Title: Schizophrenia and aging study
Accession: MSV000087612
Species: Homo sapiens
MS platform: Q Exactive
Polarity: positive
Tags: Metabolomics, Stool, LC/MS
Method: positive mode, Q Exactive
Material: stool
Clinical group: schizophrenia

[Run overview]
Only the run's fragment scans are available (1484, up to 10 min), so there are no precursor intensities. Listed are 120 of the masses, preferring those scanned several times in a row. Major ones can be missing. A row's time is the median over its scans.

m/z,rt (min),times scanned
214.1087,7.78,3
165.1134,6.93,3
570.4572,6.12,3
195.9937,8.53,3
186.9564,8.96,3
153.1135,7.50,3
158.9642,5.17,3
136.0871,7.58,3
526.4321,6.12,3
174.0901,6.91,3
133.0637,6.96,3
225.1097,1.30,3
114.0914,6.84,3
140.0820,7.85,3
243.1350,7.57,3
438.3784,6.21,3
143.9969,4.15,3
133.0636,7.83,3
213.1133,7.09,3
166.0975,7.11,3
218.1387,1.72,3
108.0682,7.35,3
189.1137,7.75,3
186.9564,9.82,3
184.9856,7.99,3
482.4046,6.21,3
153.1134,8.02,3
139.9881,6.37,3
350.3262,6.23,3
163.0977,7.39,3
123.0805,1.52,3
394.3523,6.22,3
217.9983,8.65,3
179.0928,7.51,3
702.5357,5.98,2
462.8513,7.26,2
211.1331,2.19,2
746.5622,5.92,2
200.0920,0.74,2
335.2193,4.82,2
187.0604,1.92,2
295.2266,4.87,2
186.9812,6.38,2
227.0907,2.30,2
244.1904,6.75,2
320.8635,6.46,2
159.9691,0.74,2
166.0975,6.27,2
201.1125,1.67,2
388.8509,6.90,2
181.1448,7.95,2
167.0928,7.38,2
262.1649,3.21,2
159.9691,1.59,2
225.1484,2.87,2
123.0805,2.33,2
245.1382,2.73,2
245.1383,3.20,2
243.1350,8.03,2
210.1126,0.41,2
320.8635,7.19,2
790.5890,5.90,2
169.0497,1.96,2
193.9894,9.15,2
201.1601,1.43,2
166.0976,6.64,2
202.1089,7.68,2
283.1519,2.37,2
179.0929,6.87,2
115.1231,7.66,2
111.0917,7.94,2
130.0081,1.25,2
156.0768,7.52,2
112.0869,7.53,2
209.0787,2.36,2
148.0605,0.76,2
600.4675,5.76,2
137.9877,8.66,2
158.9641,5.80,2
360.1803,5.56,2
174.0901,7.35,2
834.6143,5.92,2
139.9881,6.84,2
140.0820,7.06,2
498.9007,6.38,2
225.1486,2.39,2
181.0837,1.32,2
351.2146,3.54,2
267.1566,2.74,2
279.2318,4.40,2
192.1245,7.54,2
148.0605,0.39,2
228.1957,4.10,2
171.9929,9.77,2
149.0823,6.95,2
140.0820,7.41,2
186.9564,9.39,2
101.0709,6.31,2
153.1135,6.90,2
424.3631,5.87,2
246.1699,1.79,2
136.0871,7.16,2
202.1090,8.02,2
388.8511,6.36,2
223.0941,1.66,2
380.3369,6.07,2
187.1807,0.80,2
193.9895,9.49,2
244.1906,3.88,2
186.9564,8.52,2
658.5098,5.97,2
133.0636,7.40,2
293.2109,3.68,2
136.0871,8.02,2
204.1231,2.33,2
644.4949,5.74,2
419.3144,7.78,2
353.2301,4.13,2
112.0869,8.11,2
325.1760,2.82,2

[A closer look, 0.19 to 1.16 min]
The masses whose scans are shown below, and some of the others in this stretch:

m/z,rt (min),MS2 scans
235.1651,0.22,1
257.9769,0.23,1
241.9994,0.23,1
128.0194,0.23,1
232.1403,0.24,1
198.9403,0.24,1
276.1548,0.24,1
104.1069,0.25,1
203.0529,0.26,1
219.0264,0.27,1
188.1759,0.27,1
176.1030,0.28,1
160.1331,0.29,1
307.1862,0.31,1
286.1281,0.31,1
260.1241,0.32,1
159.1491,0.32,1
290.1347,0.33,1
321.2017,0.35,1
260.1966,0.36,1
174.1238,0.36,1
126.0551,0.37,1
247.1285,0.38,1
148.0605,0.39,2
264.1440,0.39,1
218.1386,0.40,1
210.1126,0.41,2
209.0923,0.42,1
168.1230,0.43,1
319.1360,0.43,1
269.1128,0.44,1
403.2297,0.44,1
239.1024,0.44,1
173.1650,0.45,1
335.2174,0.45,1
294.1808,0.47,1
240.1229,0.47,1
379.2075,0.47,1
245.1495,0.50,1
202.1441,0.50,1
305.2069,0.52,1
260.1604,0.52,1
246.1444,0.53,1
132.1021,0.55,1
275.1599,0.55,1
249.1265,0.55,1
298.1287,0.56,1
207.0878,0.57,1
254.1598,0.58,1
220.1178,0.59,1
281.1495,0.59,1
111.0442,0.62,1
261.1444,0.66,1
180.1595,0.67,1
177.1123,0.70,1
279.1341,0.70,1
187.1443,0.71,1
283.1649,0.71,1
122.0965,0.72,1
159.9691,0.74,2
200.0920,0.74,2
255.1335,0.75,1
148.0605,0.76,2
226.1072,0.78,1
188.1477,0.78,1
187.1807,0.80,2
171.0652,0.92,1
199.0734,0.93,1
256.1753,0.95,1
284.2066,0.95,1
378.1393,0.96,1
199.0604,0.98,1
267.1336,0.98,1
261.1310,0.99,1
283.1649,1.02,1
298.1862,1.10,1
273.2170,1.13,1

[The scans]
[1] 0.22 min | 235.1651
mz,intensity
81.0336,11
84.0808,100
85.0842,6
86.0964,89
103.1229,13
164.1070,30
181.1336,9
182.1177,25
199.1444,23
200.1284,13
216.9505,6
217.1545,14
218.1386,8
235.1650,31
Composition C10H23N2O4+; not identified further. Likely class: Organooxygen compounds.
Assigned peaks:
m/z 235.1650 precursor
m/z 218.1386 C10H20NO4+ (loss of NH3)
m/z 217.1545 C10H21N2O3+ (loss of H2O)
m/z 200.1284 C10H18NO3+ (loss of H2O + NH3)
m/z 199.1444 C10H19N2O2+ (loss of 2 H2O)
m/z 182.1177 C10H16NO2+ (loss of 2 H2O + NH3)
m/z 181.1336 C10H17N2O+ (loss of 3 H2O)
m/z 164.1070 C10H14NO+
m/z 103.1229 C5H15N2+
m/z 86.0964 C5H12N+
m/z 84.0808 C5H10N+
m/z 81.0336 C5H5O+

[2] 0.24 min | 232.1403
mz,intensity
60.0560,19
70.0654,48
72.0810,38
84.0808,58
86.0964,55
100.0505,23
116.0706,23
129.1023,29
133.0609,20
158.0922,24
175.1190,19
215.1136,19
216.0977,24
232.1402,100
C8H18N5O3+; most likely C8H17N5O3 as [M+H]+. No structure assigned. Likely class: Carboxylic acids and derivatives.
Possible structures for C8H17N5O3 [M+H]+ (probability):
Gly-Arg, N=C(N)NCCCC(NC(=O)CN)C(=O)O: 33%
Arginylglycine, N=C(N)NCCCC(N)C(=O)NCC(=O)O: 7%
not listed: 60%
Assigned peaks:
m/z 232.1402 precursor
m/z 215.1136 C8H15N4O3+ (loss of NH3)
m/z 175.1190 C6H15N4O2+ (loss of C2H3NO)
m/z 158.0922 C6H12N3O2+ (loss of C2H6N2O)
m/z 133.0609 C4H9N2O3+ (loss of C4H9N3)
m/z 129.1023 C6H13N2O+
m/z 116.0706 C5H10NO2+
m/z 100.0505 C3H6N3O+
m/z 86.0964 C5H12N+
m/z 84.0808 C5H10N+
m/z 72.0810 C4H10N+
m/z 70.0654 C4H8N+

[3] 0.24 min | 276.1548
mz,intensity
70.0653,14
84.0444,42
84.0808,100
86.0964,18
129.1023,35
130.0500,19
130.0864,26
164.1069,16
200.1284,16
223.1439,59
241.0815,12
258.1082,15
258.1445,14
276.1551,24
C11H22N3O5+; most likely C11H21N3O5 as [M+H]+. No structure assigned. Likely class: Carboxylic acids and derivatives.
Possible structures for C11H21N3O5 [M+H]+ (probability):
lysylglutamic acid, NCCCCC(N)C(=O)NC(CCC(=O)O)C(=O)O: 11%
gamma-Glutamyllysine, NCCCCC(NC(=O)CCC(N)C(=O)O)C(=O)O: 7%
H-Glu-Lys-OH, NCCCCC(NC(=O)C(N)CCC(=O)O)C(=O)O: 4%
not listed: 78%
Assigned peaks:
m/z 276.1551 precursor
m/z 258.1445 C11H20N3O4+ (loss of H2O)
m/z 200.1284 C10H18NO3+ (loss of CH4N2O2)
m/z 164.1069 C10H14NO+
m/z 130.0864 C6H12NO2+
m/z 130.0500 C5H8NO3+
m/z 129.1023 C6H13N2O+
m/z 86.0964 C5H12N+
m/z 84.0808 C5H10N+
m/z 84.0444 C4H6NO+
m/z 70.0653 C4H8N+

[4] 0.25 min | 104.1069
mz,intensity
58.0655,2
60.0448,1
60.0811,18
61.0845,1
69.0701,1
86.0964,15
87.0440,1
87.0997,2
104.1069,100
Composition C5H14NO+; not identified further.
Assigned peaks:
m/z 104.1069 precursor
m/z 86.0964 C5H12N+ (loss of H2O)
m/z 69.0701 C5H9+ (loss of H2O + NH3)
m/z 60.0811 C3H10N+ (loss of C2H4O)
m/z 60.0448 C2H6NO+ (loss of C3H8)
m/z 58.0655 C3H8N+ (loss of C2H6O)

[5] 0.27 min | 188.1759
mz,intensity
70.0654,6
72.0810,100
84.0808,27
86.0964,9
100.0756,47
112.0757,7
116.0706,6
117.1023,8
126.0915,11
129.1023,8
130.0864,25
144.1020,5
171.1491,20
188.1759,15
Level 2: N1-Acetylspermidine | C9H21N3O | [M+H]+ | CC(=O)NCCCNCCCCN. Compound class: Organic acids and derivatives > Carboximidic acids and derivatives.
Assigned peaks:
m/z 188.1759 precursor
m/z 171.1491 C9H19N2O+ (loss of NH3)
m/z 129.1023 C6H13N2O+ (*CNCCCNC(C)=O)
m/z 117.1023 C5H13N2O+ (*NCCCNC(C)=O)
m/z 100.0756 C5H10NO+ (*CCCNC(C)=O)
m/z 86.0964 C5H12N+
m/z 84.0808 C5H10N+
m/z 72.0810 C4H10N+ (*CCCCN)
m/z 70.0654 C4H8N+

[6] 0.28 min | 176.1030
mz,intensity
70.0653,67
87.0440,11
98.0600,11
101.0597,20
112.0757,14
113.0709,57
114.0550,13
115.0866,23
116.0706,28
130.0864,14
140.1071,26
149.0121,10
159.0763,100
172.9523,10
Tentative: Citrulline (C6H13N3O3, [M+H]+), NC(=O)NCCCC(N)C(=O)O, or a close isomer. (Organic acids and derivatives > Carboxylic acids and derivatives).
Assigned peaks:
m/z 159.0763 C6H11N2O3+ (loss of NH3)
m/z 116.0706 C5H10NO2+ (loss of CH4N2O)
m/z 115.0866 C5H11N2O+ (loss of CH3NO2)
m/z 114.0550 C5H8NO2+ (loss of CH6N2O)
m/z 113.0709 C5H9N2O+ (loss of CH5NO2)
m/z 70.0653 C4H8N+

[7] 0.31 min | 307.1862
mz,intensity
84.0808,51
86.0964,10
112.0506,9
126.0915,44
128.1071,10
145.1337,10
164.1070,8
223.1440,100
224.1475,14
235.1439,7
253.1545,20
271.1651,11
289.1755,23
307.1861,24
C13H27N2O6+; most likely C13H26N2O6 as [M+H]+. No structure assigned. Likely class: Organooxygen compounds.
Possible structures for C13H26N2O6 [M+H]+ (probability):
CC(=O)NCCCCCNCC(=O)C(O)C(O)C(O)CO (in silico): 18%
CC(=O)NCCCCCNCC1(O)OC(CO)C(O)C1O (in silico): 3%
not listed: 79%
Assigned peaks:
m/z 307.1861 precursor
m/z 289.1755 C13H25N2O5+ (loss of H2O)
m/z 271.1651 C13H23N2O4+ (loss of 2 H2O)
m/z 253.1545 C13H21N2O3+ (loss of 3 H2O)
m/z 235.1439 C13H19N2O2+
m/z 223.1440 C12H19N2O2+
m/z 164.1070 C10H14NO+
m/z 145.1337 C7H17N2O+
m/z 128.1071 C7H14NO+
m/z 126.0915 C7H12NO+
m/z 86.0964 C5H12N+
m/z 84.0808 C5H10N+

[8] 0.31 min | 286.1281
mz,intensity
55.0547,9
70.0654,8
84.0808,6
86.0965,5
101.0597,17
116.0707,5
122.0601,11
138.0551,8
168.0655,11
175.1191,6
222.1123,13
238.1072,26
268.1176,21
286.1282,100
Best formula C13H19NO6 as [M+H]+; not identified further.
Assigned peaks:
m/z 286.1282 precursor
m/z 268.1176 C13H18NO5+ (loss of H2O)
m/z 238.1072 C12H16NO4+ (loss of CH4O2)
m/z 222.1123 C12H16NO3+ (loss of CH2O2 + H2O)
m/z 168.0655 C8H10NO3+
m/z 138.0551 C7H8NO2+
m/z 122.0601 C7H8NO+
m/z 116.0707 C5H10NO2+
m/z 101.0597 C5H9O2+
m/z 86.0965 C5H12N+
m/z 84.0808 C5H10N+
m/z 70.0654 C4H8N+
m/z 55.0547 C4H7+

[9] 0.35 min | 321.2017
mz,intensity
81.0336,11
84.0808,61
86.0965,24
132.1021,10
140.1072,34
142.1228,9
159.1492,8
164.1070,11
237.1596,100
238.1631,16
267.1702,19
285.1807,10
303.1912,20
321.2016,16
C14H29N2O6+; most likely C14H28N2O6 as [M+H]+. No structure assigned.
Possible structures for C14H28N2O6 [M+H]+ (probability):
CCC(=O)NCCCCCNCC(=O)C(O)C(O)C(O)CO (in silico): 20%
not listed: 80%
Assigned peaks:
m/z 321.2016 precursor
m/z 303.1912 C14H27N2O5+ (loss of H2O)
m/z 285.1807 C14H25N2O4+ (loss of 2 H2O)
m/z 267.1702 C14H23N2O3+ (loss of 3 H2O)
m/z 237.1596 C13H21N2O2+
m/z 164.1070 C10H14NO+
m/z 159.1492 C8H19N2O+
m/z 142.1228 C8H16NO+
m/z 140.1072 C8H14NO+
m/z 132.1021 C6H14NO2+
m/z 86.0965 C5H12N+
m/z 84.0808 C5H10N+
m/z 81.0336 C5H5O+

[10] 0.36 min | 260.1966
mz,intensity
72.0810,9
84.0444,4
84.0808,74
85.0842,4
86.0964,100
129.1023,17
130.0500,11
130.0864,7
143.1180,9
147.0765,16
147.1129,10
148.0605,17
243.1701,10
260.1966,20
C12H26N3O3+; most likely C12H25N3O3 as [M+H]+. No structure assigned. Likely class: Carboxylic acids and derivatives.
Possible structures for C12H25N3O3 [M+H]+ (probability):
isoleucyl-lysine, CCC(C)C(N)C(=O)NC(CCCCN)C(=O)O: 17%
leucyllysine, CC(C)CC(N)C(=O)NC(CCCCN)C(=O)O: 10%
H-Lys-Leu-OH, CC(C)CC(NC(=O)C(N)CCCCN)C(=O)O: 4%
Lysyl-Isoleucine, CCC(C)C(NC(=O)C(N)CCCCN)C(=O)O: 4%
not listed: 65%
Assigned peaks:
m/z 260.1966 precursor
m/z 243.1701 C12H23N2O3+ (loss of NH3)
m/z 147.1129 C6H15N2O2+
m/z 147.0765 C5H11N2O3+
m/z 143.1180 C7H15N2O+
m/z 130.0864 C6H12NO2+
m/z 130.0500 C5H8NO3+
m/z 129.1023 C6H13N2O+
m/z 86.0964 C5H12N+
m/z 84.0808 C5H10N+
m/z 84.0444 C4H6NO+
m/z 72.0810 C4H10N+

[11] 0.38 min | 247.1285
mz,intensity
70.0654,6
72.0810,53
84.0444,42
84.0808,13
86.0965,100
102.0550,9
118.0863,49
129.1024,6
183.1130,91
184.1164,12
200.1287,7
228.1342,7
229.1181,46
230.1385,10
C10H19N2O5+; most likely C10H18N2O5 as [M+H]+. No structure assigned. Likely class: Carboxylic acids and derivatives.
Possible structures for C10H18N2O5 [M+H]+ (probability):
H-glu-val-oh, CC(C)C(NC(=O)C(N)CCC(=O)O)C(=O)O: 49%
gamma-glutamylvaline, CC(C)C(NC(=O)CCC(N)C(=O)O)C(=O)O: 9%
not listed: 42%
Assigned peaks:
m/z 229.1181 C10H17N2O4+ (loss of H2O)
m/z 183.1130 C9H15N2O2+ (loss of CH2O2 + H2O)
m/z 129.1024 C6H13N2O+
m/z 118.0863 C5H12NO2+
m/z 102.0550 C4H8NO2+
m/z 86.0965 C5H12N+
m/z 84.0808 C5H10N+
m/z 84.0444 C4H6NO+
m/z 72.0810 C4H10N+
m/z 70.0654 C4H8N+

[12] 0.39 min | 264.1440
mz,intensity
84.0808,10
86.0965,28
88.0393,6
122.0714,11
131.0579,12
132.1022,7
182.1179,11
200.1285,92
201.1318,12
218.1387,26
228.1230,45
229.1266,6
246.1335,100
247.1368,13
C11H22NO6+; most likely C11H21NO6 as [M+H]+. No structure assigned. Likely class: Carboxylic acids and derivatives.
Possible structures for C11H21NO6 [M+H]+ (probability):
CC(C)CC(NCC(=O)C(O)C(O)CO)C(=O)O: 19%
CC(C)CC(NCC1(O)OCC(O)C1O)C(=O)O (in silico): 6%
not listed: 75%
Assigned peaks:
m/z 246.1335 C11H20NO5+ (loss of H2O)
m/z 228.1230 C11H18NO4+ (loss of 2 H2O)
m/z 218.1387 C10H20NO4+ (loss of CH2O2)
m/z 200.1285 C10H18NO3+ (loss of CH2O2 + H2O)
m/z 182.1179 C10H16NO2+
m/z 132.1022 C6H14NO2+
m/z 88.0393 C3H6NO2+
m/z 86.0965 C5H12N+
m/z 84.0808 C5H10N+

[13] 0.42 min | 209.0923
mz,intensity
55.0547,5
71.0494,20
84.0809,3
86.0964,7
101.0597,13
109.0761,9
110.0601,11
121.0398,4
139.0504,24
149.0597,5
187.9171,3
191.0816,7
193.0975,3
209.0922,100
C10H13N2O3+; most likely C10H12N2O3 as [M+H]+. No structure assigned.
Possible structures for C10H12N2O3 [M+H]+ (probability):
2-(butanoylamino)pyridine-3-carboxylic acid, CCCC(=O)Nc1ncccc1C(=O)O: 35%
O=C(C=Cc1c[nH]cn1)OCC=CCO (in silico): 3%
not listed: 62%
Assigned peaks:
m/z 209.0922 precursor
m/z 191.0816 C10H11N2O2+ (loss of H2O)
m/z 149.0597 C9H9O2+ (loss of CH4N2O)
m/z 139.0504 C6H7N2O2+ (loss of C4H6O)
m/z 121.0398 C6H5N2O+ (loss of C4H8O2)
m/z 110.0601 C6H8NO+ (loss of C4H5NO2)
m/z 109.0761 C6H9N2+
m/z 101.0597 C5H9O2+
m/z 84.0809 C5H10N+
m/z 71.0494 C4H7O+
m/z 55.0547 C4H7+

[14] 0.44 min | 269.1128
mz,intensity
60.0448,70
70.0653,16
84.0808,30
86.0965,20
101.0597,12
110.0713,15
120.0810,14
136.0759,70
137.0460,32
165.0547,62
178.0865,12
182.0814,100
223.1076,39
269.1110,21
C12H16N2O5, [M+H]+: Ser-Tyr or an isomer (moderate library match). NC(CO)C(=O)NC(Cc1ccc(O)cc1)C(=O)O. (Carboxylic acids and derivatives).
Assigned peaks:
m/z 269.1110 precursor
m/z 223.1076 C11H15N2O3+ (loss of CH2O2)
m/z 182.0814 C9H12NO3+ (loss of C3H5NO2)
m/z 178.0865 C10H12NO2+ (loss of C2H5NO3)
m/z 165.0547 C9H9O3+
m/z 136.0759 C8H10NO+
m/z 60.0448 C2H6NO+

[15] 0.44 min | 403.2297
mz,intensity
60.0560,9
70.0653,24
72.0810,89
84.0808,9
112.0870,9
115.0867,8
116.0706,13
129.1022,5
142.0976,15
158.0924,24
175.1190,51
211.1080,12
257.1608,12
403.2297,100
C16H31N6O6+; most likely C16H30N6O6 as [M+H]+. No structure assigned. Likely class: Polypeptides.
Assigned peaks:
m/z 403.2297 precursor
m/z 257.1608 C11H21N4O3+
m/z 211.1080 C10H15N2O3+
m/z 175.1190 C6H15N4O2+
m/z 158.0924 C6H12N3O2+
m/z 142.0976 C6H12N3O+
m/z 129.1022 C6H13N2O+
m/z 116.0706 C5H10NO2+
m/z 115.0867 C5H11N2O+
m/z 112.0870 C5H10N3+
m/z 84.0808 C5H10N+
m/z 72.0810 C4H10N+
m/z 70.0653 C4H8N+

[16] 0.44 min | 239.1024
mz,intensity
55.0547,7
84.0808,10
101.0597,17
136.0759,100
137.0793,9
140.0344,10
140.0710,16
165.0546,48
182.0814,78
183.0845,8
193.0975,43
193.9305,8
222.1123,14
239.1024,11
Level 3: C11H14N2O4 | [M+H]+ | Gly-Tyr or isomer | Oc1ccc(CC(NC(=O)CN)C(=O)O)cc1. Belongs to Carboxylic acids and derivatives.
Assigned peaks:
m/z 239.1024 precursor
m/z 193.0975 C10H13N2O2+ (loss of CH2O2)
m/z 182.0814 C9H12NO3+ (loss of C2H3NO)
m/z 165.0546 C9H9O3+ (loss of C2H6N2O)
m/z 140.0710 C7H10NO2+ (loss of C4H5NO2)
m/z 140.0344 C6H6NO3+ (loss of C5H9NO)
m/z 136.0759 C8H10NO+
m/z 84.0808 C5H10N+

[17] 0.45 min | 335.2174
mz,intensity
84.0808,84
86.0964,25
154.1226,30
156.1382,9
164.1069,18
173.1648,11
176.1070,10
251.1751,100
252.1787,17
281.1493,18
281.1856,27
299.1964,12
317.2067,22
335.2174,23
C15H31N2O6+; most likely C15H30N2O6 as [M+H]+. No structure assigned.
Possible structures for C15H30N2O6 [M+H]+ (probability):
CCCC(=O)NCCCCCNCC(=O)C(O)C(O)C(O)CO (in silico): 11%
not listed: 89%
Assigned peaks:
m/z 335.2174 precursor
m/z 317.2067 C15H29N2O5+ (loss of H2O)
m/z 299.1964 C15H27N2O4+ (loss of 2 H2O)
m/z 281.1856 C15H25N2O3+ (loss of 3 H2O)
m/z 251.1751 C14H23N2O2+
m/z 176.1070 C11H14NO+
m/z 173.1648 C9H21N2O+
m/z 164.1069 C10H14NO+
m/z 156.1382 C9H18NO+
m/z 154.1226 C9H16NO+
m/z 86.0964 C5H12N+
m/z 84.0808 C5H10N+

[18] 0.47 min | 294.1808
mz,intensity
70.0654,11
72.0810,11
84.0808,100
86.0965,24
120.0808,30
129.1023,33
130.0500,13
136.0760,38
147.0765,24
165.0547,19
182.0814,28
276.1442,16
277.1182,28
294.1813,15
Composition C15H24N3O3+; not identified further. Likely class: Carboxylic acids and derivatives.
Assigned peaks:
m/z 294.1813 precursor
m/z 182.0814 C9H12NO3+
m/z 165.0547 C9H9O3+
m/z 147.0765 C5H11N2O3+
m/z 136.0760 C8H10NO+
m/z 130.0500 C5H8NO3+
m/z 129.1023 C6H13N2O+
m/z 120.0808 C8H10N+
m/z 86.0965 C5H12N+
m/z 84.0808 C5H10N+
m/z 72.0810 C4H10N+
m/z 70.0654 C4H8N+

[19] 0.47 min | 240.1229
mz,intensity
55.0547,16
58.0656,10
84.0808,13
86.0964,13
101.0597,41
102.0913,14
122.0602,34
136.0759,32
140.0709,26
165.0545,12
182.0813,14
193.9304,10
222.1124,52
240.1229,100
Composition C12H18NO4+; not identified further.
Assigned peaks:
m/z 240.1229 precursor
m/z 222.1124 C12H16NO3+ (loss of H2O)
m/z 182.0813 C9H12NO3+ (loss of C3H6O)
m/z 165.0545 C9H9O3+ (loss of C3H9NO)
m/z 140.0709 C7H10NO2+
m/z 136.0759 C8H10NO+
m/z 122.0602 C7H8NO+
m/z 102.0913 C5H12NO+
m/z 101.0597 C5H9O2+
m/z 86.0964 C5H12N+
m/z 84.0808 C5H10N+
m/z 58.0656 C3H8N+
m/z 55.0547 C4H7+

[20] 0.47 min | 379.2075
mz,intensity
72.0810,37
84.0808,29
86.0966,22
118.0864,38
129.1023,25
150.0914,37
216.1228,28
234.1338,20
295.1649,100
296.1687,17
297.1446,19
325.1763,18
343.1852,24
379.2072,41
C16H31N2O8+; most likely C16H30N2O8 as [M+H]+. No structure assigned. Likely class: Carboxylic acids and derivatives.
Possible structures for C16H30N2O8 [M+H]+ (probability):
CC(C)C(NC(=O)C(NCC(=O)C(O)C(O)C(O)CO)C(C)C)C(=O)O (in silico): 11%
not listed: 89%
Assigned peaks:
m/z 379.2072 precursor
m/z 325.1763 C16H25N2O5+ (loss of 3 H2O)
m/z 297.1446 C14H21N2O5+
m/z 295.1649 C15H23N2O4+
m/z 234.1338 C10H20NO5+
m/z 216.1228 C10H18NO4+
m/z 150.0914 C9H12NO+
m/z 129.1023 C6H13N2O+
m/z 118.0864 C5H12NO2+
m/z 86.0966 C5H12N+
m/z 84.0808 C5H10N+
m/z 72.0810 C4H10N+

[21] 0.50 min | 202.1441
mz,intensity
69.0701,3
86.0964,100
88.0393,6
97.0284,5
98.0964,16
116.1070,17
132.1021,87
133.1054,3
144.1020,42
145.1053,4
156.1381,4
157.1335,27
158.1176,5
Level 3: related to the [M+H]+ ion of a known compound, CCC(=O)NC(CC(C)C)C(=O)O, with +CH2 (+14.0157 Da). Likely C10H19NO3, observed as [M+H]+. The link is tentative.
Assigned peaks:
m/z 158.1176 C8H16NO2+ (loss of C2H4O)
m/z 156.1381 C9H18NO+ (loss of CH2O2)
m/z 144.1020 C7H14NO2+ (loss of C3H6O)
m/z 132.1021 C6H14NO2+ (loss of C4H6O)
m/z 116.1070 C6H14NO+ (loss of C4H6O2)
m/z 98.0964 C6H12N+
m/z 88.0393 C3H6NO2+
m/z 86.0964 C5H12N+

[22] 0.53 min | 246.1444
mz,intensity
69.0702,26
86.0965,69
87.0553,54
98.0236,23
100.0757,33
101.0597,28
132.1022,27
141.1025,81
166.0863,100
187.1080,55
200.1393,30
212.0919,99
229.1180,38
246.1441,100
C10H20N3O4+; most likely C10H19N3O4 as [M+H]+. No structure assigned. Likely class: Carboxylic acids and derivatives.
Possible structures for C10H19N3O4 [M+H]+ (probability):
Asparaginyl-Isoleucine, CCC(C)C(NC(=O)C(N)CC(N)=O)C(=O)O: 18%
Asn-Leu, CC(C)CC(NC(=O)C(N)CC(N)=O)C(=O)O: 4%
not listed: 78%
Assigned peaks:
m/z 246.1441 precursor
m/z 229.1180 C10H17N2O4+ (loss of NH3)
m/z 200.1393 C9H18N3O2+ (loss of CH2O2)
m/z 187.1080 C8H15N2O3+ (loss of C2H5NO)
m/z 166.0863 C9H12NO2+
m/z 141.1025 C7H13N2O+
m/z 132.1022 C6H14NO2+
m/z 101.0597 C5H9O2+
m/z 100.0757 C5H10NO+
m/z 98.0236 C4H4NO2+
m/z 87.0553 C3H7N2O+
m/z 86.0965 C5H12N+
m/z 69.0702 C5H9+

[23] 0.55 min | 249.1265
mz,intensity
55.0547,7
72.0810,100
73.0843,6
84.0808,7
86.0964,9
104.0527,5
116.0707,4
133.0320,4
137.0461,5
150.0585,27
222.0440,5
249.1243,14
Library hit: CSCCC(NC(=O)C(N)C(C)C)C(=O)O; C10H20N2O3S; [M+H]+. (Carboxylic acids and derivatives).
Assigned peaks:
m/z 249.1243 precursor
m/z 150.0585 C5H12NO2S+ (*NC(CCSC)C(=O)O)
m/z 133.0320 C5H9O2S+ (*C(CCSC)C(=O)O)
m/z 104.0527 C4H10NS+
m/z 86.0964 C5H12N+
m/z 84.0808 C5H10N+
m/z 72.0810 C4H10N+ valine immonium
m/z 55.0547 C4H7+

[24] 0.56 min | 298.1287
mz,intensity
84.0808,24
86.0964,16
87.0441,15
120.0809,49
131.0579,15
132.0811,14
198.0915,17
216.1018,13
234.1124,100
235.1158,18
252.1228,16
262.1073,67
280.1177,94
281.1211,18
C14H20NO6+; most likely C14H19NO6 as [M+H]+. No structure assigned. Likely class: Carboxylic acids and derivatives.
Possible structures for C14H19NO6 [M+H]+ (probability):
O=C(O)C(Cc1ccccc1)NCC1(O)OCC(O)C1O: 24%
O=C(O)C(Cc1ccccc1)NCC(=O)C(O)C(O)CO: 19%
not listed: 57%
Assigned peaks:
m/z 280.1177 C14H18NO5+ (loss of H2O)
m/z 262.1073 C14H16NO4+ (loss of 2 H2O)
m/z 252.1228 C13H18NO4+ (loss of CH2O2)
m/z 234.1124 C13H16NO3+ (loss of CH2O2 + H2O)
m/z 216.1018 C13H14NO2+
m/z 198.0915 C13H12NO+
m/z 132.0811 C9H10N+
m/z 120.0809 C8H10N+
m/z 87.0441 C4H7O2+
m/z 86.0964 C5H12N+
m/z 84.0808 C5H10N+

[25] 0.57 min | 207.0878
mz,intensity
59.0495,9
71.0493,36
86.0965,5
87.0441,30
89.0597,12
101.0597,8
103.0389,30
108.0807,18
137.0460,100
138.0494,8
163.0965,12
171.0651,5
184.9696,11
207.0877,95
C9H11N4O2+; most likely C9H10N4O2 as [M+H]+. No structure assigned. Likely class: Imidazopyrimidines.
Assigned peaks:
m/z 207.0877 precursor
m/z 137.0460 C5H5N4O+ (loss of C4H6O)
m/z 108.0807 C7H10N+ (loss of C2HN3O2)
m/z 101.0597 C5H9O2+
m/z 87.0441 C4H7O2+
m/z 71.0493 C4H7O+
m/z 59.0495 C3H7O+

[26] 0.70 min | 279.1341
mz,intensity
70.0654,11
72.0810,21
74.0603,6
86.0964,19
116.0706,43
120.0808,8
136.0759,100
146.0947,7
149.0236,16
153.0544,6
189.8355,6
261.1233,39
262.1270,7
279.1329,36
C14H19N2O4+; most likely C14H18N2O4 as [M+H]+. No structure assigned. Likely class: Carboxylic acids and derivatives.
Assigned peaks:
m/z 279.1329 precursor
m/z 261.1233 C14H17N2O3+ (loss of H2O)
m/z 153.0544 C8H9O3+
m/z 149.0236 C8H5O3+
m/z 136.0759 C8H10NO+
m/z 120.0808 C8H10N+
m/z 116.0706 C5H10NO2+
m/z 86.0964 C5H12N+
m/z 74.0603 C3H8NO+
m/z 72.0810 C4H10N+
m/z 70.0654 C4H8N+

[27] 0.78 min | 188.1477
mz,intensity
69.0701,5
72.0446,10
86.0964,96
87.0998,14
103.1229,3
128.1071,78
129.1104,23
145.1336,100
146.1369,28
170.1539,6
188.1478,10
[M+H]+ of C9H18N2O2: N-(5-acetamidopentyl)acetamide, CC(=O)NCCCCCNC(C)=O. Likely class: Carboxylic acids and derivatives. The selected precursor is its M+1 isotope peak.

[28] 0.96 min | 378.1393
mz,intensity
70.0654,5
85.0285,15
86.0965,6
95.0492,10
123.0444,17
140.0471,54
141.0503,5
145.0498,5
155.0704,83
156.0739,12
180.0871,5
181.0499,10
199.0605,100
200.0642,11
Composition C15H24NO10+; not identified further. Likely class: Tannins.
Assigned peaks:
m/z 199.0605 C9H11O5+
m/z 181.0499 C9H9O4+
m/z 180.0871 C6H14NO5+
m/z 155.0704 C8H11O3+
m/z 145.0498 C6H9O4+
m/z 140.0471 C7H8O3+•
m/z 123.0444 C7H7O2+
m/z 95.0492 C6H7O+
m/z 85.0285 C4H5O2+

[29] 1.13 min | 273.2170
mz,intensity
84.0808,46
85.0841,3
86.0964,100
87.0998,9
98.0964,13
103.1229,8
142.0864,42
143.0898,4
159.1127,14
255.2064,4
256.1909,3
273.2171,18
C14H29N2O3+; most likely C14H28N2O3 as [M+H]+. No structure assigned.
Assigned peaks:
m/z 273.2171 precursor
m/z 255.2064 C14H27N2O2+ (loss of H2O)
m/z 159.1127 C7H15N2O2+
m/z 142.0864 C7H12NO2+
m/z 103.1229 C5H15N2+
m/z 98.0964 C6H12N+
m/z 86.0964 C5H12N+
m/z 84.0808 C5H10N+

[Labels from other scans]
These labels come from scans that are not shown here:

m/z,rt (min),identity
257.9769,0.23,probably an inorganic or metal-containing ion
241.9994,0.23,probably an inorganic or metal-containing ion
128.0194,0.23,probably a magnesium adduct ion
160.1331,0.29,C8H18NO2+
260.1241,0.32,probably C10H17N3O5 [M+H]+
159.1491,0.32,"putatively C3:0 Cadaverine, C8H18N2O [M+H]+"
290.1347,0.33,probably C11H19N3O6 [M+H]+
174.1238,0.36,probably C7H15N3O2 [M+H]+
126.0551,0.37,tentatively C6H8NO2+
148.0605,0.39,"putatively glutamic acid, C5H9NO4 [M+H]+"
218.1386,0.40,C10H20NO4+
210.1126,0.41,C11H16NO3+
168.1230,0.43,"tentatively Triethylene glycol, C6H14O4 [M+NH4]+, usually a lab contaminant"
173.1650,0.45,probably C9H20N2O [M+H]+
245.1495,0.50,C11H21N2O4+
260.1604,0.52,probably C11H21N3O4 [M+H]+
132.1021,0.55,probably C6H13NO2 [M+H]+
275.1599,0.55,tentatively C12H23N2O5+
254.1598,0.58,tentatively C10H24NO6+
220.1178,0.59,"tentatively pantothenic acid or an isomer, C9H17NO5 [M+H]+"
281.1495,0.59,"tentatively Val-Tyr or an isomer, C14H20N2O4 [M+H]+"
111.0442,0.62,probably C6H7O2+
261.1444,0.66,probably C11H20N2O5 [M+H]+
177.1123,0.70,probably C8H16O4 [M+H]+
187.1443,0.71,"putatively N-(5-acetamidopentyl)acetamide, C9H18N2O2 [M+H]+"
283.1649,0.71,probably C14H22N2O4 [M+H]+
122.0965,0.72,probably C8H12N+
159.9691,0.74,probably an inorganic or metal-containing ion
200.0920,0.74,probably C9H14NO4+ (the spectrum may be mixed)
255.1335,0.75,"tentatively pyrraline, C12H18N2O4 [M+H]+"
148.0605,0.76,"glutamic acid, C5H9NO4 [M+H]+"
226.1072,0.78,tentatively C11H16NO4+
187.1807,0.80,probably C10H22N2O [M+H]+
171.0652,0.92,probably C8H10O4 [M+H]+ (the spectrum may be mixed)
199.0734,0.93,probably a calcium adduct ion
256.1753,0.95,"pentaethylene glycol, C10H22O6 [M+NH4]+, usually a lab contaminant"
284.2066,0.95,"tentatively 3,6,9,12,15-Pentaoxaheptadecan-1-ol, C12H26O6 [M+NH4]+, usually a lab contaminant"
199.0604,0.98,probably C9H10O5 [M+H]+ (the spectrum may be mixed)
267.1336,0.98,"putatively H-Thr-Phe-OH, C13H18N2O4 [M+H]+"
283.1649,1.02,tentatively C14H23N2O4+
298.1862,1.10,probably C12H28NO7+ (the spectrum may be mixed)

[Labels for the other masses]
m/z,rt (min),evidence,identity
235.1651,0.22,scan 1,C10H23N2O4+
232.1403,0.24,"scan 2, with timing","probably C8H17N5O3 [M+H]+, though it may just be [M+2Na-H]+ of the molecule that gives 188.1759 (putatively N1-Acetylspermidine)"
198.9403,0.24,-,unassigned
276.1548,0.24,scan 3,probably C11H21N3O5 [M+H]+
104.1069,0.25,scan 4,C5H14NO+
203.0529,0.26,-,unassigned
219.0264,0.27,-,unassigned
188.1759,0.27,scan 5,"putatively N1-Acetylspermidine, C9H21N3O [M+H]+"
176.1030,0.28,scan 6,"tentatively Citrulline or an isomer, C6H13N3O3 [M+H]+"
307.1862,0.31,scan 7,probably C13H26N2O6 [M+H]+
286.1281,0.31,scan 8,probably C13H19NO6 [M+H]+
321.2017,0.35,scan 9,probably C14H28N2O6 [M+H]+
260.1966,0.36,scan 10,probably C12H25N3O3 [M+H]+
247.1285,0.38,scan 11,probably C10H18N2O5 [M+H]+
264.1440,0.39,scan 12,probably C11H21NO6 [M+H]+
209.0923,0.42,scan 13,probably C10H12N2O3 [M+H]+
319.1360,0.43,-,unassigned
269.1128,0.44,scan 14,"tentatively Ser-Tyr or an isomer, C12H16N2O5 [M+H]+"
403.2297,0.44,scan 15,probably C16H30N6O6 [M+H]+
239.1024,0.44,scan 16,"tentatively Gly-Tyr or an isomer, C11H14N2O4 [M+H]+"
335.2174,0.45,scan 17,probably C15H30N2O6 [M+H]+
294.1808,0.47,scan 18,C15H24N3O3+
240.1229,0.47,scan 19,C12H18NO4+
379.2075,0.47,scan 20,probably C16H30N2O8 [M+H]+
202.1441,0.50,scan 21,probably C10H19NO3 [M+H]+
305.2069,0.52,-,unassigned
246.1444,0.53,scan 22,probably C10H19N3O4 [M+H]+
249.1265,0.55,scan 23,"putatively CSCCC(NC(=O)C(N)C(C)C)C(=O)O, C10H20N2O3S [M+H]+"
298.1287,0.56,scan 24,probably C14H19NO6 [M+H]+
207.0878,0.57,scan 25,probably C9H10N4O2 [M+H]+
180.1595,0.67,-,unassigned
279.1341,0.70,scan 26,probably C14H18N2O4 [M+H]+
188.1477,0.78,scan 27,perhaps an isotope peak of C9H19N2O2+
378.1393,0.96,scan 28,C15H24NO10+
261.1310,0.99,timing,"probably [M+Na]+ of the molecule that gives 256.1753 (pentaethylene glycol), usually a lab contaminant"
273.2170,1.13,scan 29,probably C14H28N2O3 [M+H]+

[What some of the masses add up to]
- At 0.95 min, 2 masses probably come from one molecule, pentaethylene glycol (C10H22O6), usually a lab contaminant: 256.1753 [M+NH4]+ and 261.1310 [M+Na]+.